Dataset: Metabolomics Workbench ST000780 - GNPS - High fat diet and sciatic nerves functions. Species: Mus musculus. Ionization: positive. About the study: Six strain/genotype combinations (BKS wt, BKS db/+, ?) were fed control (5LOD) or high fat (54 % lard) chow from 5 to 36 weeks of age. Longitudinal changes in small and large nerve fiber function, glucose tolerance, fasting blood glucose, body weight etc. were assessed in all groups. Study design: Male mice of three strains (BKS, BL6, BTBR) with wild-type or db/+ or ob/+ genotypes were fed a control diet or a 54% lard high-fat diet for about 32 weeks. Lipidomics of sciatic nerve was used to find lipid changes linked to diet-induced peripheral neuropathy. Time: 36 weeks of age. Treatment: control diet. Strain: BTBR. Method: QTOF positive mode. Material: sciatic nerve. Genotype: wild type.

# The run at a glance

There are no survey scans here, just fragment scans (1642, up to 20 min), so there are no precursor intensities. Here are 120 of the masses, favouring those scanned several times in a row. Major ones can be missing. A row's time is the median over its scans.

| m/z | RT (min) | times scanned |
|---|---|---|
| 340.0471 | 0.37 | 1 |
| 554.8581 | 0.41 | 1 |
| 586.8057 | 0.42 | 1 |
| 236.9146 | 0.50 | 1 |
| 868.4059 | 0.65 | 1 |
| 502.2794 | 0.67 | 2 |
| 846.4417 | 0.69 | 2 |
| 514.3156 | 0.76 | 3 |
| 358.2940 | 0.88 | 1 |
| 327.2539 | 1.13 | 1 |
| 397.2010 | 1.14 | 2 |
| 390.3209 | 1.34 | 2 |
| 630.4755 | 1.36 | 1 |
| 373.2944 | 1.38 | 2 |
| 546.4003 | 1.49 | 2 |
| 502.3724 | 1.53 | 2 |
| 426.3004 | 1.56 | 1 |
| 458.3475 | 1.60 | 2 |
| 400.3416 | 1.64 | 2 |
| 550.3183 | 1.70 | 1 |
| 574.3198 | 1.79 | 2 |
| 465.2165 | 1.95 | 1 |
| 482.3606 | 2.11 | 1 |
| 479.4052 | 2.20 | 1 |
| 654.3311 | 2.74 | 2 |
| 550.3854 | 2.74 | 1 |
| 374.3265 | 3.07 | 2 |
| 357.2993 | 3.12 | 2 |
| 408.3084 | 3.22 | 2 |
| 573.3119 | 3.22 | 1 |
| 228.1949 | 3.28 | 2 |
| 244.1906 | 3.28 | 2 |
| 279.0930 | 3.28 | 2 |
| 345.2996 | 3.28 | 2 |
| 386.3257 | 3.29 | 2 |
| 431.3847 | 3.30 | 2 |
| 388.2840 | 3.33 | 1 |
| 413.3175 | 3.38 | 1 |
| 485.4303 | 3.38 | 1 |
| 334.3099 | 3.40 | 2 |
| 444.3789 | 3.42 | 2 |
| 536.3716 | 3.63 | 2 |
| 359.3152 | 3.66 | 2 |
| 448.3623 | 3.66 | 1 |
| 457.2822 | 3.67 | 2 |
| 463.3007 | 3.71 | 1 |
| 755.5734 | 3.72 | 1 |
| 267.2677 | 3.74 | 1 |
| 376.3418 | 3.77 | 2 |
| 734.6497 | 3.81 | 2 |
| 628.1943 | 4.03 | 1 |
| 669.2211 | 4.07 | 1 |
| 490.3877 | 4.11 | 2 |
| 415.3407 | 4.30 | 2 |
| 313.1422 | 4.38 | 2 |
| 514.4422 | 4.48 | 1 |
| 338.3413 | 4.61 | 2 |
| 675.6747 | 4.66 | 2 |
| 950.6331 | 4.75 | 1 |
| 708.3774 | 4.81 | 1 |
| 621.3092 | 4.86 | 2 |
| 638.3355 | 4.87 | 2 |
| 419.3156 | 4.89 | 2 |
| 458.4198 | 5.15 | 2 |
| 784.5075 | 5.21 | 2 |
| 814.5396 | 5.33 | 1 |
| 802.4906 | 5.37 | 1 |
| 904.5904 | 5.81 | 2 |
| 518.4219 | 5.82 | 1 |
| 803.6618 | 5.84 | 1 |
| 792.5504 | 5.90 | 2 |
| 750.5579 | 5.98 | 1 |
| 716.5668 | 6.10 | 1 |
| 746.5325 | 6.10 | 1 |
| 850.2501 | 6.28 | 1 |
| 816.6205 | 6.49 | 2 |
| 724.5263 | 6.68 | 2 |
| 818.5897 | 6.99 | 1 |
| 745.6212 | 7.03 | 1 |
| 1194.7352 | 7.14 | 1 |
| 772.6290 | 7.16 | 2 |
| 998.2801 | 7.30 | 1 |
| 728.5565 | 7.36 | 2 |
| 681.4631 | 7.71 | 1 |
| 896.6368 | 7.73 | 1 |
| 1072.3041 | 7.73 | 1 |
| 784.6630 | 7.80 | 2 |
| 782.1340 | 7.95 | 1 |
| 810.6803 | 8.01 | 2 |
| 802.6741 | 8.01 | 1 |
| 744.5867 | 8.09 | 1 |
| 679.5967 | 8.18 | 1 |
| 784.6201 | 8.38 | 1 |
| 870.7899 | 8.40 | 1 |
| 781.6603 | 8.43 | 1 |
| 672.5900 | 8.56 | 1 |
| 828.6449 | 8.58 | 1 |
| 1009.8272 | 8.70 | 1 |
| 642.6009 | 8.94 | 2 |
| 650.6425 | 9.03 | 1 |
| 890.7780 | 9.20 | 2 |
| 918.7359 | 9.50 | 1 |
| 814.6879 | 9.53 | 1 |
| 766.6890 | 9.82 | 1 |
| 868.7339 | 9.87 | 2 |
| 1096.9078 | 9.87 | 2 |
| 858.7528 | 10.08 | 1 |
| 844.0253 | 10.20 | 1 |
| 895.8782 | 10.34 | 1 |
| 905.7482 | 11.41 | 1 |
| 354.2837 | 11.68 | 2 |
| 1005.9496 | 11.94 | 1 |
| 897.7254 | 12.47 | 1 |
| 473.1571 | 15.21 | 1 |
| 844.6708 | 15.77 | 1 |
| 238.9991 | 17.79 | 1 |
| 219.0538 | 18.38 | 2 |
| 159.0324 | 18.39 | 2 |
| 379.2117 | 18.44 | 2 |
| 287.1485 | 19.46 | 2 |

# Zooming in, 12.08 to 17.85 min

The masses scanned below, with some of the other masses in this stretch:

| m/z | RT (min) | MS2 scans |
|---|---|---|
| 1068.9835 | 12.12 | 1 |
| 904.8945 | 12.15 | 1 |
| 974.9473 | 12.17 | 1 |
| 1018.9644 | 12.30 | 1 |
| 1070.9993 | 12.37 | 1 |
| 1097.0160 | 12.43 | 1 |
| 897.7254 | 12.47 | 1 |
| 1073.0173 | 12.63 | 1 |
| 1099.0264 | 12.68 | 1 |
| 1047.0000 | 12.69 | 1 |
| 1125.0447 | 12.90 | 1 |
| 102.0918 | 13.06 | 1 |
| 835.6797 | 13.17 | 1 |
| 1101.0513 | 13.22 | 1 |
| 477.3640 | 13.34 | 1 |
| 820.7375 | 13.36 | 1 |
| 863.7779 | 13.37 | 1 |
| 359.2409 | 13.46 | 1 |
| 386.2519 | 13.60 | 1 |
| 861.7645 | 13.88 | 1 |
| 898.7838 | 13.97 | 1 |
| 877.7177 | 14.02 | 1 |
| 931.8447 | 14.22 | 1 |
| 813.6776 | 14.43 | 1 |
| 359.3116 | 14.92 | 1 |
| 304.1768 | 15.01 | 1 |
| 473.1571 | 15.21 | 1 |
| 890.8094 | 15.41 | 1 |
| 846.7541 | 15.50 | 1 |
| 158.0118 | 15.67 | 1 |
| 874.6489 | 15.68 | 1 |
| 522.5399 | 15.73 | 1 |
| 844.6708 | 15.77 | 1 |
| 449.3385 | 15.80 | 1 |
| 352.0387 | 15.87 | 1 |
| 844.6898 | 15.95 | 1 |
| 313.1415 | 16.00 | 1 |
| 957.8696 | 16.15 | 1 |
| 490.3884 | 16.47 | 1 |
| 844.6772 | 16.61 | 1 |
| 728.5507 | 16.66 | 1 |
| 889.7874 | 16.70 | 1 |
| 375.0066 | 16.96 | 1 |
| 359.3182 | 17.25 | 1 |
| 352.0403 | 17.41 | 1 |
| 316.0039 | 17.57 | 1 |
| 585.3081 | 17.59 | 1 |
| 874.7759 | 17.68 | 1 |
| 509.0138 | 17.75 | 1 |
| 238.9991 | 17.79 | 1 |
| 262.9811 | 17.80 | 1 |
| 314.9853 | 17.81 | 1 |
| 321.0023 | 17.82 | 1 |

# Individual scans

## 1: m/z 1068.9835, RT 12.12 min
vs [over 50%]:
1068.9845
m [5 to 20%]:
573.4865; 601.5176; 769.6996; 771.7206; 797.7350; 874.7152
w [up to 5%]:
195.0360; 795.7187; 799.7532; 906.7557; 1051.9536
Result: Ion formula C69H130NO6+; adduct and structure open. Estimated probability 0.92.
Annotated peaks:
1068.9845 C69H130NO6+ (precursor)
799.7532 C53H99O4+
797.7350 C53H97O4+
771.7206 C51H95O4+
769.6996 C50H91NO4+•
601.5176 C39H69O4+

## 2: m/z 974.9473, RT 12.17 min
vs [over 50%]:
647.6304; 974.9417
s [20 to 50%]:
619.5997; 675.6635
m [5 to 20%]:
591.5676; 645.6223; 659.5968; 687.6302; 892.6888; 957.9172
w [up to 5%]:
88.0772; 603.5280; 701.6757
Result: No confident formula. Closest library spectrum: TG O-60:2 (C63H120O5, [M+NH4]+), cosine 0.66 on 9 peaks; too weak to name it.

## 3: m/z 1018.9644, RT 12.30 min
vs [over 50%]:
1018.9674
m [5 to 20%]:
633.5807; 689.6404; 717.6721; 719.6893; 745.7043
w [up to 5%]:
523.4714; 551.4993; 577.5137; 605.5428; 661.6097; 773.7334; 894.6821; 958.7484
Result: The ion is best explained as C65H128NO6+.
Annotated peaks:
1018.9674 C65H128NO6+ (precursor)
773.7334 C50H95NO4+•
745.7043 C49H93O4+
719.6893 C47H91O4+
633.5807 C41H77O4+
605.5428 C38H71NO4+•

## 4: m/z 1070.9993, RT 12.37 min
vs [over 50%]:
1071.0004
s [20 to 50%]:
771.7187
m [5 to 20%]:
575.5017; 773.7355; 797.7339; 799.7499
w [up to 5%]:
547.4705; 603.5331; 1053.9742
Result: Tentative composition C69H132NO6+.

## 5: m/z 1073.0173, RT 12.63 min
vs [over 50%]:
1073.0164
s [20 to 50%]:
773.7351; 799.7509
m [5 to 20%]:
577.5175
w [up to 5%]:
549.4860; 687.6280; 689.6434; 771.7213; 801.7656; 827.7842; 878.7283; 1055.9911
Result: Tentative composition C69H134NO6+.
Annotated peaks:
1073.0164 C69H134NO6+ (precursor)
1055.9911 C69H131O6+
827.7842 C55H103O4+
799.7509 C53H99O4+
773.7351 C51H97O4+
771.7213 C51H95O4+
689.6434 C45H85O4+
687.6280 C45H83O4+

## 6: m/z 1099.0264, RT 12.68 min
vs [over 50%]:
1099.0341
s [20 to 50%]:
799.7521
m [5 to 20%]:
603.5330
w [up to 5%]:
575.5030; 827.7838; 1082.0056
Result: Ion C71H136NO6+, likely [M+NH4]+ of C71H132O6; structure open. Estimated probability 0.99. Likely class: Glycerolipids.
Annotated peaks:
1099.0341 C71H136NO6+ (precursor)
1082.0056 C71H133O6+
827.7838 C55H103O4+
799.7521 C53H99O4+

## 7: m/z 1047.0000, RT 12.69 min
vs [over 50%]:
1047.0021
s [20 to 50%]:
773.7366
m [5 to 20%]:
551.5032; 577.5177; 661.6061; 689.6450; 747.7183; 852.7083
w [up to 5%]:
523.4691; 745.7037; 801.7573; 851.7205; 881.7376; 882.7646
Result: Ion formula C67H132NO6+; adduct and structure open. Estimated probability 0.91.
Annotated peaks:
1047.0021 C67H132NO6+ (precursor)
801.7573 C52H99NO4+•
773.7366 C51H97O4+
745.7037 C49H93O4+
689.6450 C45H85O4+
661.6061 C42H79NO4+•
577.5177 C37H69O4+

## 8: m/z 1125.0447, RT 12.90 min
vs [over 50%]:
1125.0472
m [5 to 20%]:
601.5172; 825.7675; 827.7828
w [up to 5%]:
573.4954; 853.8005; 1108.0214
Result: Tentative composition C73H138NO6+.
Annotated peaks:
1125.0472 C73H138NO6+ (precursor)
1108.0214 C73H135O6+
853.8005 C57H105O4+
827.7828 C55H103O4+
825.7675 C55H101O4+

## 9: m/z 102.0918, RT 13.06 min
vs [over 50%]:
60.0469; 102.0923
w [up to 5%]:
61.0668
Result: Tentative composition C5H12NO+. This spectrum alone may not be enough to confirm it. Some main peaks are unassigned, so the spectrum may be mixed.

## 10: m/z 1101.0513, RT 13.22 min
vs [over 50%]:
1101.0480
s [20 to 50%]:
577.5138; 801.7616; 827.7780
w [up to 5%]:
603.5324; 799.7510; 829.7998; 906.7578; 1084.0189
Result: Ion formula C71H138NO6+; adduct and structure open. Estimated probability 0.92.
Annotated peaks:
1101.0480 C71H138NO6+ (precursor)
829.7998 C55H105O4+
827.7780 C54H101NO4+•
801.7616 C52H99NO4+•
799.7510 C53H99O4+

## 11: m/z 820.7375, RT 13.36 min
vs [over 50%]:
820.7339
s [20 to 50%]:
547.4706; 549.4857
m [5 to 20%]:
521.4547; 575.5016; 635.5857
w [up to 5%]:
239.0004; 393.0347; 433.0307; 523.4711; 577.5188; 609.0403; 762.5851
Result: Level 3: TG 48:2 | C51H94O6 | [M+NH4]+.
Annotated peaks:
820.7339 C51H98NO6+ (precursor)
577.5188 C37H69O4+
575.5016 C37H67O4+
549.4857 C35H65O4+
547.4706 C35H63O4+
523.4711 C33H63O4+
521.4547 C33H61O4+

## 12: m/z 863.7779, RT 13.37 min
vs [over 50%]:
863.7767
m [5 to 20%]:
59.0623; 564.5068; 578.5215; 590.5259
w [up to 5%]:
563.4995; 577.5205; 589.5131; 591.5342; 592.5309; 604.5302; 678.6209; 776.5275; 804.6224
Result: Tentative composition C53H103N2O6+. Estimated probability 0.75.
Candidates for C53H99NO6 [M+NH4]+, with the chance of each:
CN(C)CCCC(=O)OC(CCCCCCCCC=CCCCCCCCC(=O)OCC(C)(C)C)CCCCCCCCC=CCCCCCCCC(=O)OCC(C)(C)C, p=0.15
CCCCCCCCCCCC=CCCOC(=O)CCCCCCCC(CCCCCCCC(=O)OCCC=CCCCCCCCCCCC)OC(=O)CCCN(C)C, p=0.06
CCCCCOC(=O)CCCCCCCC=CCCCCCCCCC(CCCCCCCCC=CCCCCCCCC(=O)OCCCCC)OC(=O)CCCN(C)C, p=0.05
CC(C)C(C)OC(=O)CCCCCCCC=CCCCCCCCCC(CCCCCCCCC=CCCCCCCCC(=O)OC(C)C(C)C)OC(=O)CCCN(C)C, p=0.04
not listed, p=0.70
Annotated peaks:
863.7767 C53H103N2O6+ (precursor)
604.5302 C38H70NO4+
592.5309 C37H70NO4+
589.5131 C33H69N2O6+
563.4995 C31H67N2O6+

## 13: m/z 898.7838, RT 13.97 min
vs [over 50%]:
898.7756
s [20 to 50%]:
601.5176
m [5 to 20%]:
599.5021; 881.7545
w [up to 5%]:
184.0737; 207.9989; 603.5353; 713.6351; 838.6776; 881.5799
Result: Formula only (level 4): ion C57H104NO6+; adduct uncertain.
Annotated peaks:
713.6351 C46H83NO4+•
603.5353 C39H71O4+
601.5176 C39H69O4+
599.5021 C39H67O4+

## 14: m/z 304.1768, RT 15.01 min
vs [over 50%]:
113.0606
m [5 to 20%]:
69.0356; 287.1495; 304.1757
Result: Tentatively C=C(C)C(=O)OCCOCCOCCOC(=O)C(=C)C or a related isomer (C14H22O6, [M+NH4]+). Estimated probability 0.52. Likely class: Carboxylic acids and derivatives.
Candidates for C14H22O6 [M+NH4]+, with the chance of each:
C=C(C)C(=O)OCCOCCOCCOC(=O)C(=C)C, p=0.47
not listed, p=0.53
Annotated peaks:
304.1757 C14H26NO6+ (precursor)
287.1495 C14H23O6+
113.0606 C6H9O2+

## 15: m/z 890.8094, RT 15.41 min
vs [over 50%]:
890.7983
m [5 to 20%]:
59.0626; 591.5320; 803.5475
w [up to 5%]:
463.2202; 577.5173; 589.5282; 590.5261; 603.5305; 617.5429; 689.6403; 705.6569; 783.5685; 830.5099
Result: Level 3: TG 53:2 | C56H104O6 | [M+NH4]+.
Annotated peaks:
617.5429 C39H71NO4+•
577.5173 C37H69O4+

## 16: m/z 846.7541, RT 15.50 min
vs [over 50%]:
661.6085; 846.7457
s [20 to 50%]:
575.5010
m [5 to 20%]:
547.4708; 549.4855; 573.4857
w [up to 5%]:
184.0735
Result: triacylglycerol; TG 50:3; C53H96O6; [M+NH4]+.
Annotated peaks:
575.5010 C37H67O4+
573.4857 C37H65O4+
549.4855 C35H65O4+
547.4708 C35H63O4+

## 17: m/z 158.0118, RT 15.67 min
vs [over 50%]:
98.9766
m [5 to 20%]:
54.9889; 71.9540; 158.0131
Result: Likely inorganic or metal-containing ion. Estimated probability 0.80.

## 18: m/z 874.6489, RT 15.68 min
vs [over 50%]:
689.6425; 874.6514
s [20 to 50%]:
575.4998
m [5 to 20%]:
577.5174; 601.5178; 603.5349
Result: Level 3: PS 42:1 | C48H92NO10P | [M+H]+.
Annotated peaks:
874.6514 C48H93NO10P+ (precursor)
603.5349 C39H71O4+
601.5178 C39H69O4+
577.5174 C37H69O4+

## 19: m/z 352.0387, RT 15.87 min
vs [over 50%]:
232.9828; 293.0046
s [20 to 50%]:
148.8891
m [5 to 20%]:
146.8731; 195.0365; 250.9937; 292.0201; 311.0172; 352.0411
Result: Formula candidates: C16H15ClNO4S+, score 0.14. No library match.

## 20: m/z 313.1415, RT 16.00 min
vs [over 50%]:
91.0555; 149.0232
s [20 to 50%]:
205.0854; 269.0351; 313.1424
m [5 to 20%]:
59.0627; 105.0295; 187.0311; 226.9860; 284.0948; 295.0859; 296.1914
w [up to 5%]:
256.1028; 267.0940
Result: Tentative composition C19H21O4+. This spectrum alone may not be enough to confirm it. Estimated probability 0.57.
Candidates for C19H20O4 [M+H]+, with the chance of each:
Benzyl butyl phthalate, CCCCOC(=O)c1ccccc1C(=O)OCc1ccccc1, p=0.48
not listed, p=0.52
Annotated peaks:
313.1424 C19H21O4+ (precursor)
205.0854 C12H13O3+
149.0232 C8H5O3+
91.0555 C7H7+

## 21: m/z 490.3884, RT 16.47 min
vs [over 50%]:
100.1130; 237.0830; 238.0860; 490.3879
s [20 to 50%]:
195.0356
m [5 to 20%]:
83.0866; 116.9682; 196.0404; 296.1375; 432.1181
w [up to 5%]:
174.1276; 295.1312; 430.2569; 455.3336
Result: Fragments with one fitting formula: 100.1130 C6H14N+, 83.0866 C6H11+. No confident formula. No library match.

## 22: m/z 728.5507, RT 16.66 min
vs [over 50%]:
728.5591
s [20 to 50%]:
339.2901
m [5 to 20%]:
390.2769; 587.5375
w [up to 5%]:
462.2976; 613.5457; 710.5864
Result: Ion C41H79NO7P+, likely [M+H]+ of C41H78NO7P; structure open. Estimated probability 0.98.
Annotated peaks:
728.5591 C41H79NO7P+ (precursor)
462.2976 C23H45NO6P+
390.2769 C20H41NO4P+
339.2901 C21H39O3+

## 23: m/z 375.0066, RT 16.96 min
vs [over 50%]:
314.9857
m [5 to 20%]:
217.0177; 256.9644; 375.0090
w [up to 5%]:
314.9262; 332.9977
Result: Likely inorganic or metal-containing ion. Estimated probability 0.80.

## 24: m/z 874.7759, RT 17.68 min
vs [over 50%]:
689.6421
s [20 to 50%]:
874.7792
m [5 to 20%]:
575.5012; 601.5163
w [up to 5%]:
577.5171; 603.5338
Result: Ion C55H104NO6+, likely [M+NH4]+ of C55H100O6; structure open. Estimated probability 0.96. Likely class: Glycerolipids.
Annotated peaks:
874.7792 C55H104NO6+ (precursor)
689.6421 C45H85O4+
603.5338 C39H71O4+
577.5171 C37H69O4+
575.5012 C37H67O4+

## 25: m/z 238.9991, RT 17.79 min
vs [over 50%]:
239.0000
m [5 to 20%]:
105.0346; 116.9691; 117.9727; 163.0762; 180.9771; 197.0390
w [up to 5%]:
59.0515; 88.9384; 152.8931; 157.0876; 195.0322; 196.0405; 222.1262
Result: No confident formula. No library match.

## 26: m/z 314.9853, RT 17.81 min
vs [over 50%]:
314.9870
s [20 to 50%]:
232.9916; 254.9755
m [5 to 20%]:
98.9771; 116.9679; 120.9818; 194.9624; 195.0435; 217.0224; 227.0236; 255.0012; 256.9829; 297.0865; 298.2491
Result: Likely inorganic or metal-containing ion. This scan alone may not settle the call. Estimated probability 0.75.

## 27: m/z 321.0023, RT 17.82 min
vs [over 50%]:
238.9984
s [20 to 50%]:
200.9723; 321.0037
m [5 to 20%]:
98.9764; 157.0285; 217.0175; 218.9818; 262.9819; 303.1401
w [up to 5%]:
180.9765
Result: Formula candidates: C9H11N2O7P2+, score 0.21. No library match.

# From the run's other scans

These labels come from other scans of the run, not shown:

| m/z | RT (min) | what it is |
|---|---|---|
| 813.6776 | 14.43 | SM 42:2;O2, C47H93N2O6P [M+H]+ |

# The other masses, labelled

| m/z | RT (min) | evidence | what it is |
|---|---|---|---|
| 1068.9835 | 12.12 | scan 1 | C69H130NO6+ |
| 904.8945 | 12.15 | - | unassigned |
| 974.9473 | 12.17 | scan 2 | unassigned |
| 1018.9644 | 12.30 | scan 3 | C65H128NO6+ |
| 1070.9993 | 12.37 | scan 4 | tentatively C69H132NO6+ |
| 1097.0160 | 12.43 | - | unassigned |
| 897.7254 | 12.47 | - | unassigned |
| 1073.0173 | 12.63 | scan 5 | tentatively C69H134NO6+ |
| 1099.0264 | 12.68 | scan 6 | probably C71H132O6 [M+NH4]+ |
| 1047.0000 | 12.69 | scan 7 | C67H132NO6+ |
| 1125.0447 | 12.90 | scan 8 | tentatively C73H138NO6+ |
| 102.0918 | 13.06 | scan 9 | tentatively C5H12NO+ (the spectrum may be mixed) |
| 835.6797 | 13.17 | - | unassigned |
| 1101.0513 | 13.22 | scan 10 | C71H138NO6+ |
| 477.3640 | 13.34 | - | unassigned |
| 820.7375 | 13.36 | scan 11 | TG 48:2, C51H94O6 [M+NH4]+ |
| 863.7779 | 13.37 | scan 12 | tentatively C53H103N2O6+ |
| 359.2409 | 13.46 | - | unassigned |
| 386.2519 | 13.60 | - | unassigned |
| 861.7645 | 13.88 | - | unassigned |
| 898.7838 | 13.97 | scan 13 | C57H104NO6+ |
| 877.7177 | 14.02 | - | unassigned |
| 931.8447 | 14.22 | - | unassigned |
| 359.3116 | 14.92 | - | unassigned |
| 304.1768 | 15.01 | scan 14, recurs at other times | tentatively C=C(C)C(=O)OCCOCCOCCOC(=O)C(=C)C or an isomer, C14H22O6 [M+NH4]+, usually a lab contaminant (perhaps background, or a peak's tail) |
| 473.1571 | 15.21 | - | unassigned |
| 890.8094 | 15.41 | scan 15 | TG 53:2, C56H104O6 [M+NH4]+ |
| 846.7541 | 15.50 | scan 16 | TG 50:3, C53H96O6 [M+NH4]+ |
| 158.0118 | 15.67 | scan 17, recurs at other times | probably an inorganic or metal-containing ion (perhaps background, or a peak's tail) |
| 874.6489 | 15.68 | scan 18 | PS 42:1, C48H92NO10P [M+H]+ |
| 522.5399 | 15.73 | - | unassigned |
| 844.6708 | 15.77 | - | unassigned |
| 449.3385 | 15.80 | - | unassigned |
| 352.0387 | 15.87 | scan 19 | unassigned |
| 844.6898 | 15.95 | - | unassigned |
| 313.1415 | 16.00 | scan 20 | tentatively C19H21O4+ |
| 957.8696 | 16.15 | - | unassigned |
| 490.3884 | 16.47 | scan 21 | unassigned |
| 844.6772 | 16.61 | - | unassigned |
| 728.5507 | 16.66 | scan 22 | probably C41H78NO7P [M+H]+ |
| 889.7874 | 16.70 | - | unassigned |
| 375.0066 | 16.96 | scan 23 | probably an inorganic or metal-containing ion |
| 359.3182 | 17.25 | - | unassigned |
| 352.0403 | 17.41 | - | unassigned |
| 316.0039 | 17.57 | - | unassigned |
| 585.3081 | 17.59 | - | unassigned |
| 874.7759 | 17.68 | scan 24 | probably C55H100O6 [M+NH4]+ |
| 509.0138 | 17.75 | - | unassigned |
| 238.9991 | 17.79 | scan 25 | unassigned |
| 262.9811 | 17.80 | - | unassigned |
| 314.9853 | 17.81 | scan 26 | probably an inorganic or metal-containing ion |
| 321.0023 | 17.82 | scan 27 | unassigned |